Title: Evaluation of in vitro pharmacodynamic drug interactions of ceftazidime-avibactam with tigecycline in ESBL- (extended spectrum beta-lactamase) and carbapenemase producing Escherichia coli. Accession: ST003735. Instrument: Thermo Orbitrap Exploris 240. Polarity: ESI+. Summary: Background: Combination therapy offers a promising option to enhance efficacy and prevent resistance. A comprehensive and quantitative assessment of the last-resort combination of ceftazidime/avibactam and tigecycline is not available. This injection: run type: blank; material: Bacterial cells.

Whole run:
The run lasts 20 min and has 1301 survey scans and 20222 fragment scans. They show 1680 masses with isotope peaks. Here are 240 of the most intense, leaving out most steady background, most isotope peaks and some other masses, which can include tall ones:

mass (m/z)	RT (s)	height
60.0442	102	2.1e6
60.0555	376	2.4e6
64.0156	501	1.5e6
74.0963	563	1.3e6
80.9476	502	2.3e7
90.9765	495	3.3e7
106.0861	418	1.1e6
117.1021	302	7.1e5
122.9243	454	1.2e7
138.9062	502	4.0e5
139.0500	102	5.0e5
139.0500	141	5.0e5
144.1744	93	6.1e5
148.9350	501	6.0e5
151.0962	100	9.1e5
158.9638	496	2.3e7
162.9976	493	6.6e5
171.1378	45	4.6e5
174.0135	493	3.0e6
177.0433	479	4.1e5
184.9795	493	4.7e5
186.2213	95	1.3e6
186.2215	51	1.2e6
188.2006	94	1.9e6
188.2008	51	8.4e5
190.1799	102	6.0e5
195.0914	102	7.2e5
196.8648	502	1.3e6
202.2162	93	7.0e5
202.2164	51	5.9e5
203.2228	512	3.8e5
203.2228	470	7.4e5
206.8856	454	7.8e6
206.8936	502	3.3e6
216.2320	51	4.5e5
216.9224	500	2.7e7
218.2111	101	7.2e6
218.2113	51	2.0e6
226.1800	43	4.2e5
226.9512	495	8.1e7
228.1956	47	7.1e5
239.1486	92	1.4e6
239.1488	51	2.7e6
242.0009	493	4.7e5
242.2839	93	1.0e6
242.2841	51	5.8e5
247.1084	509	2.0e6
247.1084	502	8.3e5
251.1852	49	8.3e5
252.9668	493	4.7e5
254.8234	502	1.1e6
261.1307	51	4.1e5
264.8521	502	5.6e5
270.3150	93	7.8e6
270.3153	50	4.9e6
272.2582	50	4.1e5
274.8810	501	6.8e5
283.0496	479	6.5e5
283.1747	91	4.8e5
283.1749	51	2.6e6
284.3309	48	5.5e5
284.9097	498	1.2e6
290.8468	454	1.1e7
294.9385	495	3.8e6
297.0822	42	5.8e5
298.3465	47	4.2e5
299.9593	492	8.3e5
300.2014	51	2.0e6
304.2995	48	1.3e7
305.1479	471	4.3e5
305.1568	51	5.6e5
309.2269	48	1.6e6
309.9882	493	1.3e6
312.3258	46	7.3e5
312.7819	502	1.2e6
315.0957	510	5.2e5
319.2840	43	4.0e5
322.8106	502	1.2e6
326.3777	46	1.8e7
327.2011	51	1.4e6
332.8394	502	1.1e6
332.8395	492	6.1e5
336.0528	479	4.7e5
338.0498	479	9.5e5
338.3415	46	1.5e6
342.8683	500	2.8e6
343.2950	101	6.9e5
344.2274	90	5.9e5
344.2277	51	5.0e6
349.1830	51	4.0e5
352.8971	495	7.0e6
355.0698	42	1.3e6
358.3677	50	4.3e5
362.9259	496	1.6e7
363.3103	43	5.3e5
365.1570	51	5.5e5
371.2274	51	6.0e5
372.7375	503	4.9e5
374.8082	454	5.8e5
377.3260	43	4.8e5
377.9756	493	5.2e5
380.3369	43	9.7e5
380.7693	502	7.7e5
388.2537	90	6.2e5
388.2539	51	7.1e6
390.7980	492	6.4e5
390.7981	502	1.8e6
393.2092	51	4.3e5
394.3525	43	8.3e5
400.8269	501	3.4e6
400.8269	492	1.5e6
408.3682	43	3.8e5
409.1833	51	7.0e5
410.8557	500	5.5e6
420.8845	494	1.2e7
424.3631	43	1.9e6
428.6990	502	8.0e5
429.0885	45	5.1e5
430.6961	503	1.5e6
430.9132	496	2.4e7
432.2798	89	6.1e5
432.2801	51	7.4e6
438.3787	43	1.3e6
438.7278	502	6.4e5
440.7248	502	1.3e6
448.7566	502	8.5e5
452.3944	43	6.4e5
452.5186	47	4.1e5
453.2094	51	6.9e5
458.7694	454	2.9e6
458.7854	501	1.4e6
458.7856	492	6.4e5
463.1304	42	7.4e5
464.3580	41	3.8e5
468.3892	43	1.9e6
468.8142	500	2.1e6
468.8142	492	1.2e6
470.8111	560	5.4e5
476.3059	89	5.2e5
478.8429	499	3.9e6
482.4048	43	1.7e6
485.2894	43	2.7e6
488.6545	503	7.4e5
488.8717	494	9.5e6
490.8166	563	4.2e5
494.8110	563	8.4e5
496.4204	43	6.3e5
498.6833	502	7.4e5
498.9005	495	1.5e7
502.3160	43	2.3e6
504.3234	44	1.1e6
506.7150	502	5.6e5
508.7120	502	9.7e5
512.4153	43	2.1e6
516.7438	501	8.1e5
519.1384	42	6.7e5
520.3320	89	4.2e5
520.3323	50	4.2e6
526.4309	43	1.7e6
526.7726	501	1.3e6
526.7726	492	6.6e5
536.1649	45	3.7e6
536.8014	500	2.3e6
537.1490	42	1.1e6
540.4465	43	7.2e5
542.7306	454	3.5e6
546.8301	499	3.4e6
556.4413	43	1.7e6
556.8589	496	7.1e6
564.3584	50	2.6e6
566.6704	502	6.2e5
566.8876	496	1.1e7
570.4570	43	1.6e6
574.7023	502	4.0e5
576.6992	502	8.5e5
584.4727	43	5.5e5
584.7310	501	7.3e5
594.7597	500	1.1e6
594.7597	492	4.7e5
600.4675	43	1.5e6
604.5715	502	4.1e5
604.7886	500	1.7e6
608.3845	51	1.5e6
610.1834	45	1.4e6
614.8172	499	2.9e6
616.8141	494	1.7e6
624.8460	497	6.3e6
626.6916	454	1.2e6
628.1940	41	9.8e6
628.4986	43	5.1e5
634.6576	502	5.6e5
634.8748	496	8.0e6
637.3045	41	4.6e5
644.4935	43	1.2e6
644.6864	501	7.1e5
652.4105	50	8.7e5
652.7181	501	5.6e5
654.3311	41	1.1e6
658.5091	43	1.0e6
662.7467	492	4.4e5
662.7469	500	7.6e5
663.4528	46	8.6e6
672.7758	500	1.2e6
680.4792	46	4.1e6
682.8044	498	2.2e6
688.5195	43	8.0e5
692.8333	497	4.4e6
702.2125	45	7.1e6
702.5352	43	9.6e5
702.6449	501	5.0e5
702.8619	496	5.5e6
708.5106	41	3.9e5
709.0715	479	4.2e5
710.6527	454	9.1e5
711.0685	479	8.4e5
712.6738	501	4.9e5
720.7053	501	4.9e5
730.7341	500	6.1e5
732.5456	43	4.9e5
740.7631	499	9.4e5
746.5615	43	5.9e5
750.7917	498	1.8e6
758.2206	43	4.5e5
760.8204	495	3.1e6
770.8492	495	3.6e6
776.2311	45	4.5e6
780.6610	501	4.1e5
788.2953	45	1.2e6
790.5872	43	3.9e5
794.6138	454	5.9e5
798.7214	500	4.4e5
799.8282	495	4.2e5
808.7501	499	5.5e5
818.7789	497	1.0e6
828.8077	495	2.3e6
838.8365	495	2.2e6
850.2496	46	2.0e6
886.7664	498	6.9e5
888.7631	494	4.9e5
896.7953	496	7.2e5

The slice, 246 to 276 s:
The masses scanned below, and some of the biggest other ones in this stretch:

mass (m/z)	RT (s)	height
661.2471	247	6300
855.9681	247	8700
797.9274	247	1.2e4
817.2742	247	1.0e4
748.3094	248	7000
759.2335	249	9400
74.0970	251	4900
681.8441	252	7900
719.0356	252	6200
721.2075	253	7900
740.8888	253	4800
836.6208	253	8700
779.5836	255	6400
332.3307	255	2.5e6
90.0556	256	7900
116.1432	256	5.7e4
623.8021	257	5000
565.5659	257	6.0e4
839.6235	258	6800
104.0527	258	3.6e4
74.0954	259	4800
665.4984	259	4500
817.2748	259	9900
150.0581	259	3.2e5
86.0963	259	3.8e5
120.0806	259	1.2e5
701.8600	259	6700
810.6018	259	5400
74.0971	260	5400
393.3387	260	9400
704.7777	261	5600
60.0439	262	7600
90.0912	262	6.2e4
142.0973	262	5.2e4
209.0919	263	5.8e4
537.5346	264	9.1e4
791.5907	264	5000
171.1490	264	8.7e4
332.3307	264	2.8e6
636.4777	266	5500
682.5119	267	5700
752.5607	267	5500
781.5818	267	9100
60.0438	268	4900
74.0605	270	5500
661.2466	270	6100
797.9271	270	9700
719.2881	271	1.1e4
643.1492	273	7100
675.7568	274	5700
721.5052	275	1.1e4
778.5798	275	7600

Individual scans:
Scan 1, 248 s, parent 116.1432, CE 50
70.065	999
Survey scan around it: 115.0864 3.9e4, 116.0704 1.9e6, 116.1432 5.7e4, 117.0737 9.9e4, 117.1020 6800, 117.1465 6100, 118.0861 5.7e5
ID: Tentative composition C7H18N+. Much of the strong signal is not assigned to this ion. The spectrum may be mixed.

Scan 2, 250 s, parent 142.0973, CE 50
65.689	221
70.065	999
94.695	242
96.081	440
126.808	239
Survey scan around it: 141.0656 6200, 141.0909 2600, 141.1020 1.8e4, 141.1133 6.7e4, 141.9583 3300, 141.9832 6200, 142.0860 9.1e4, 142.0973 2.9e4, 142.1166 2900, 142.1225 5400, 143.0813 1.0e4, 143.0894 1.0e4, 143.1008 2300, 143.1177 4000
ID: The ion is C6H12N3O+. This scan alone may not settle the call. The spectrum may be mixed.

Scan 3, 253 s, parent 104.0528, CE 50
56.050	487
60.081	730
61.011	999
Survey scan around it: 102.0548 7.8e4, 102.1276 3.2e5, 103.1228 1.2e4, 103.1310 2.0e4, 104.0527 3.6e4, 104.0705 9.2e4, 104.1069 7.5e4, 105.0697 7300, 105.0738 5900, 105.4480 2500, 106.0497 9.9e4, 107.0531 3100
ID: Likely formula C4H9NS ([M+H]+, ion C4H10NS+).
Annotated peaks:
m/z 61.011 C2H5S+ (loss of C2H5N)
m/z 60.081 C3H10N+ (loss of CS)
m/z 56.050 C3H6N+ (loss of CH4S)
Structure candidates for C4H9NS [M+H]+, most likely first:
CSCCC=N (in silico) (0.14)
1-(methylsulfanylmethyl)aziridine, CSCN1CC1 (0.08)
N-(methylsulfanylmethyl)ethenamine, C=CNCSC (0.07)
something else (0.71)

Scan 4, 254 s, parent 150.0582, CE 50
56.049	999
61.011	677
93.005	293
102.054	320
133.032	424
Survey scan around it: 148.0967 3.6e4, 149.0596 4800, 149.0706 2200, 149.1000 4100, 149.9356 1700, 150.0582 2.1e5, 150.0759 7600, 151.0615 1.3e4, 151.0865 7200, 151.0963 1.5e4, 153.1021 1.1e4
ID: Likely formula C5H11NO2S ([M+H]+, ion C5H12NO2S+).
Annotated peaks:
m/z 133.032 C5H9O2S+ (loss of NH3)
m/z 102.054 C4H8NO2+ (loss of CH4S)
m/z 61.011 C2H5S+ (loss of C3H7NO2)
m/z 56.049 C3H6N+ (loss of C2H6O2S)
Structure candidates for C5H11NO2S [M+H]+, most likely first:
Methionine, CSCCC(N)C(=O)O (0.32)
something else (0.68)

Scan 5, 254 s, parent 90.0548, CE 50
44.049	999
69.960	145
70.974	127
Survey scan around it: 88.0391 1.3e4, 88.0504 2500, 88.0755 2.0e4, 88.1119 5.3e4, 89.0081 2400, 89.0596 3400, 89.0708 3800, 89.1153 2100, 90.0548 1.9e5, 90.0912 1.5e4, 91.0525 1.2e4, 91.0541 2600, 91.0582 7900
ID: The ion is C3H8NO2+.
Annotated peaks:
m/z 44.049 C2H6N+ (loss of CH2O2)
Structure candidates for C3H7NO2 [M+H]+, most likely first:
Alanine, CC(N)C(=O)O (0.26)
Sarcosine, CNCC(=O)O (0.03)
something else (0.71)

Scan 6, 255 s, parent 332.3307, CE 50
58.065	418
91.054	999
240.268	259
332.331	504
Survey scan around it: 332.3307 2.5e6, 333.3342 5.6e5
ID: [M]+ of C23H42N: Benzyl-dimethyl-tetradecylammonium, CCCCCCCCCCCCCC[N+](C)(C)Cc1ccccc1, or an isomer much like it. Class: Benzene and substituted derivatives.
Annotated peaks:
m/z 332.331 C23H42N+ (precursor)
m/z 240.268 C16H34N+ (loss of C7H8)
m/z 91.054 C7H7+
m/z 58.065 C3H8N+

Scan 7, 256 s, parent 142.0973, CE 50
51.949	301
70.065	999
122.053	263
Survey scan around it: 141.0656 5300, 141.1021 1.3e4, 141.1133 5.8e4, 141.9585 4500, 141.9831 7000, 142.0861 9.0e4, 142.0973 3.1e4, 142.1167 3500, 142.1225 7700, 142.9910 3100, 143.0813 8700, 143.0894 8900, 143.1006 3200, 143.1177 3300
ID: The ion is C6H12N3O+.
Annotated peaks:
m/z 70.065 C4H8N+ (loss of C2H4N2O)

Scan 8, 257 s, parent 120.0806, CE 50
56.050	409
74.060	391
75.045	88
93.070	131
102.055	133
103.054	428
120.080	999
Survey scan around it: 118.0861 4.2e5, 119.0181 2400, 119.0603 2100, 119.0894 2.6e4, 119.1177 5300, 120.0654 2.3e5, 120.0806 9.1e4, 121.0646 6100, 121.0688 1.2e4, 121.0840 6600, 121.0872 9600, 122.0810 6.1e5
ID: The ion is C8H10N+.
Annotated peaks:
m/z 120.080 C8H10N+ (precursor)
m/z 103.054 C8H7+ (loss of NH3)
m/z 93.070 C7H9+ (loss of HCN)
m/z 56.050 C3H6N+ (loss of C5H4)

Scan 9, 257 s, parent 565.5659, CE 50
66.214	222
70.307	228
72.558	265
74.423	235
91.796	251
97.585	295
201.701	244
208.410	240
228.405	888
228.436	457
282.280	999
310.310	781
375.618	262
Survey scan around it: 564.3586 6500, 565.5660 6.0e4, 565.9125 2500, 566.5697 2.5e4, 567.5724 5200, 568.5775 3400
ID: Likely formula C36H72N2O2 ([M+H]+, ion C36H73N2O2+). Much of the strong signal is not assigned to this ion.

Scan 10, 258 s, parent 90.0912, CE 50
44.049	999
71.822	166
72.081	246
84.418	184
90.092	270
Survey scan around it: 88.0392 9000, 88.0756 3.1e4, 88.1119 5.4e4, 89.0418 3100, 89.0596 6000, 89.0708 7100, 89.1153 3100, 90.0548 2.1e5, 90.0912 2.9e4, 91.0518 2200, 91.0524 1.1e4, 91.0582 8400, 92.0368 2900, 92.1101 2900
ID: Likely formula C4H11NO ([M+H]+, ion C4H12NO+). Class: Organonitrogen compounds. The spectrum may be mixed.
Annotated peaks:
m/z 90.092 C4H12NO+ (precursor)
m/z 72.081 C4H10N+ (loss of H2O)
m/z 44.049 C2H6N+ (loss of C2H6O)
Structure candidates for C4H11NO [M+H]+, most likely first:
Dimethylethanolamine, CN(C)CCO (0.38)
2-(ethylamino)ethanol, CCNCCO (0.12)
3-(methylamino)propan-1-ol, CNCCCO (0.04)
something else (0.46)

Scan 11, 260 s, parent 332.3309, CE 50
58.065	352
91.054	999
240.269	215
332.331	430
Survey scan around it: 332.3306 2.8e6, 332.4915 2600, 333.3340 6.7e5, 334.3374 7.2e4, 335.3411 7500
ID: [M]+ of C23H42N: Benzyl-dimethyl-tetradecylammonium, CCCCCCCCCCCCCC[N+](C)(C)Cc1ccccc1, or an isomer much like it. Class: Benzene and substituted derivatives.
Annotated peaks:
m/z 332.331 C23H42N+ (precursor)
m/z 240.269 C16H34N+ (loss of C7H8)
m/z 91.054 C7H7+
m/z 58.065 C3H8N+

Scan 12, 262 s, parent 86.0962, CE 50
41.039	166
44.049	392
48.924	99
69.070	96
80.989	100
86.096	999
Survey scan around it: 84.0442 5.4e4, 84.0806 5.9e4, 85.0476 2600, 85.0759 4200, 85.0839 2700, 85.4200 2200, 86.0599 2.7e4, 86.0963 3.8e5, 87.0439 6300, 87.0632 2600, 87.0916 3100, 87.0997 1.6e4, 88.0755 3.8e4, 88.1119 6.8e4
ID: The ion is C5H12N+. May be an in-source fragment.
Annotated peaks:
m/z 86.096 C5H12N+ (precursor)
m/z 69.070 C5H9+ (loss of NH3)
m/z 44.049 C2H6N+ (loss of C3H6)
m/z 41.039 C3H5+ (loss of C2H7N)

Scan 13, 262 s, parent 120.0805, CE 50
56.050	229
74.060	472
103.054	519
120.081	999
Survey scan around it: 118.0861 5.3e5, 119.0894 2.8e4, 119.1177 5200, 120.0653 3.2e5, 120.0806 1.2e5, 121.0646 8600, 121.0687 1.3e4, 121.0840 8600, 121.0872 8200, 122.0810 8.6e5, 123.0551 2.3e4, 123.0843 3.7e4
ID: The ion is C8H10N+.
Annotated peaks:
m/z 120.081 C8H10N+ (precursor)
m/z 103.054 C8H7+ (loss of NH3)
m/z 56.050 C3H6N+ (loss of C5H4)

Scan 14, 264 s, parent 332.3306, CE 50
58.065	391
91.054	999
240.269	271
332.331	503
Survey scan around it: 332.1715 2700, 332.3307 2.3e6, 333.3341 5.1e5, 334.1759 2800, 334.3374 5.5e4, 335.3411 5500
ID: [M]+ of C23H42N: Benzyl-dimethyl-tetradecylammonium, CCCCCCCCCCCCCC[N+](C)(C)Cc1ccccc1, or an isomer much like it.
Annotated peaks:
m/z 332.331 C23H42N+ (precursor)
m/z 240.269 C16H34N+ (loss of C7H8)
m/z 91.054 C7H7+
m/z 58.065 C3H8N+

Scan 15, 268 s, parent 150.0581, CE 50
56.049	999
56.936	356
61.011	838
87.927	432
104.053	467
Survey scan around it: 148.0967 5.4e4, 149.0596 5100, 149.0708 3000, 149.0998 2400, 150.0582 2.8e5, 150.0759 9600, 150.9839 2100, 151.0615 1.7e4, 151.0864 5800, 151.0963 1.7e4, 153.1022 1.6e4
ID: Likely formula C5H11NO2S ([M+H]+, ion C5H12NO2S+).
Annotated peaks:
m/z 104.053 C4H10NS+ (loss of CH2O2)
m/z 61.011 C2H5S+ (loss of C3H7NO2)
m/z 56.049 C3H6N+ (loss of C2H6O2S)
Structure candidates for C5H11NO2S [M+H]+, most likely first:
Methionine, CSCCC(N)C(=O)O (0.32)
something else (0.68)

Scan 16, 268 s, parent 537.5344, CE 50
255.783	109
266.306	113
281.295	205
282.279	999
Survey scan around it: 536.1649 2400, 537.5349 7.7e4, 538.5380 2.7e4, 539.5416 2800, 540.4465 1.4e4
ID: The ion is C34H69N2O2+.
Annotated peaks:
m/z 282.279 C18H36NO+
m/z 281.295 C18H37N2+
Structure candidates for C34H68N2O2 [M+H]+, most likely first:
N-[2-(hexadecanoylamino)ethyl]hexadecanamide, CCCCCCCCCCCCCCCC(=O)NCCNC(=O)CCCCCCCCCCCCCCC (0.35)
2-hexyl-N-[2-(2-hexyldecanoylamino)ethyl]decanamide, CCCCCCCCC(CCCCCC)C(=O)NCCNC(=O)C(CCCCCC)CCCCCCCC (0.05)
something else (0.60)

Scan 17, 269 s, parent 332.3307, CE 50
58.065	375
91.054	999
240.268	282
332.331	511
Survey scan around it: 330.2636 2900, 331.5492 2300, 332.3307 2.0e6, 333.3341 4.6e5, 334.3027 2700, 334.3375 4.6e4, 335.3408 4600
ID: [M]+ of C23H42N: Benzyl-dimethyl-tetradecylammonium, CCCCCCCCCCCCCC[N+](C)(C)Cc1ccccc1, or an isomer much like it. Class: Benzene and substituted derivatives.
Annotated peaks:
m/z 332.331 C23H42N+ (precursor)
m/z 240.268 C16H34N+ (loss of C7H8)
m/z 91.054 C7H7+
m/z 58.065 C3H8N+

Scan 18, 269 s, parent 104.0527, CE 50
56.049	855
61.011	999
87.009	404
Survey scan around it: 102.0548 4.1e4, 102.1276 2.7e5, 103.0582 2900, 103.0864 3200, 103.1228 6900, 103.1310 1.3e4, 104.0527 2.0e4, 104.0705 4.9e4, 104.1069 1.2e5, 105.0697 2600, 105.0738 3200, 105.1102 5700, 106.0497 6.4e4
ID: Likely formula C4H9NS ([M+H]+, ion C4H10NS+).
Annotated peaks:
m/z 61.011 C2H5S+ (loss of C2H5N)
m/z 56.049 C3H6N+ (loss of CH4S)

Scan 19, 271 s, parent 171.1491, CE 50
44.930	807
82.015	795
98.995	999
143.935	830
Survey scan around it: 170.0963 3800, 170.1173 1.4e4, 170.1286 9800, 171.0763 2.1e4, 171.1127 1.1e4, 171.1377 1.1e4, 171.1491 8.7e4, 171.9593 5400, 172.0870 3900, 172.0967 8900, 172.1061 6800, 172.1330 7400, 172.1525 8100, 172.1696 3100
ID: Tentative composition C9H19N2O+. This scan alone may not settle the call. Much of the strong signal is not assigned to this ion.

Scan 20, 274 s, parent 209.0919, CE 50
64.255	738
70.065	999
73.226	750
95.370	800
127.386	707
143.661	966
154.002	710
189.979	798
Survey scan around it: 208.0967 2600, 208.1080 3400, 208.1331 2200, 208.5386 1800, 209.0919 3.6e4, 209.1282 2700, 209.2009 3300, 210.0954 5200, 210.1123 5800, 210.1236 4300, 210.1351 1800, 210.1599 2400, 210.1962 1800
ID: The ion is C10H13N2O3+. This scan alone may not settle the call. Much of the strong signal is not assigned to this ion.

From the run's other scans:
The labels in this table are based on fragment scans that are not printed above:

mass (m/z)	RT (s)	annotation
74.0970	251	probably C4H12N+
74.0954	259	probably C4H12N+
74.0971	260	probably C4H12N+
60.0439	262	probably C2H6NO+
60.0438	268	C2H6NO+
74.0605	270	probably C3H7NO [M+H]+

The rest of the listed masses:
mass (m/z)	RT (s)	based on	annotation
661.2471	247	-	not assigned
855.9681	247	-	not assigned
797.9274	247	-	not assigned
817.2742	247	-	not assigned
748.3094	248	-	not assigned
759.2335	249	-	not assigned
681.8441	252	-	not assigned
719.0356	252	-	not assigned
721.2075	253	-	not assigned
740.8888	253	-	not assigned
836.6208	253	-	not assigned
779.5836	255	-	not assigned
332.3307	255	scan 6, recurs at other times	Benzyl-dimethyl-tetradecylammonium or an isomer, C23H42N [M]+, usually a lab contaminant (perhaps background, or a peak's tail)
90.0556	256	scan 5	C3H8NO2+
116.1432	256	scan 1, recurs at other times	tentatively C7H18N+ (the spectrum may be mixed) (perhaps background, or a peak's tail)
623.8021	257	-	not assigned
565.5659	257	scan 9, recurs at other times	probably C36H72N2O2 [M+H]+ (the spectrum may be mixed) (perhaps background, or a peak's tail)
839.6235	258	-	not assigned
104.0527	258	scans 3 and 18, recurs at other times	probably C4H9NS [M+H]+ (perhaps background, or a peak's tail)
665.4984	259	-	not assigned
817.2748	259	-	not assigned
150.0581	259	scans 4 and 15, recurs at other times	probably C5H11NO2S [M+H]+ (perhaps background, or a peak's tail)
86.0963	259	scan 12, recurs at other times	C5H12N+ (perhaps background, or a peak's tail)
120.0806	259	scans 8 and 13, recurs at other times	C8H10N+ (perhaps background, or a peak's tail)
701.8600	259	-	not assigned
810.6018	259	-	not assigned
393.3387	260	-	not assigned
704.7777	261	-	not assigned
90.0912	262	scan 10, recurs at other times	probably C4H11NO [M+H]+ (the spectrum may be mixed) (perhaps background, or a peak's tail)
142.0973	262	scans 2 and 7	probably C6H12N3O+ (the spectrum may be mixed)
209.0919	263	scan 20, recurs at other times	probably C10H13N2O3+ (the spectrum may be mixed) (perhaps background, or a peak's tail)
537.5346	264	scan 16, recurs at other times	C34H69N2O2+ (perhaps background, or a peak's tail)
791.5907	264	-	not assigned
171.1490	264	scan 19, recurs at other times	tentatively C9H19N2O+ (the spectrum may be mixed) (perhaps background, or a peak's tail)
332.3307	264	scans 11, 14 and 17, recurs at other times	Benzyl-dimethyl-tetradecylammonium or an isomer, C23H42N [M]+, usually a lab contaminant (perhaps background, or a peak's tail)
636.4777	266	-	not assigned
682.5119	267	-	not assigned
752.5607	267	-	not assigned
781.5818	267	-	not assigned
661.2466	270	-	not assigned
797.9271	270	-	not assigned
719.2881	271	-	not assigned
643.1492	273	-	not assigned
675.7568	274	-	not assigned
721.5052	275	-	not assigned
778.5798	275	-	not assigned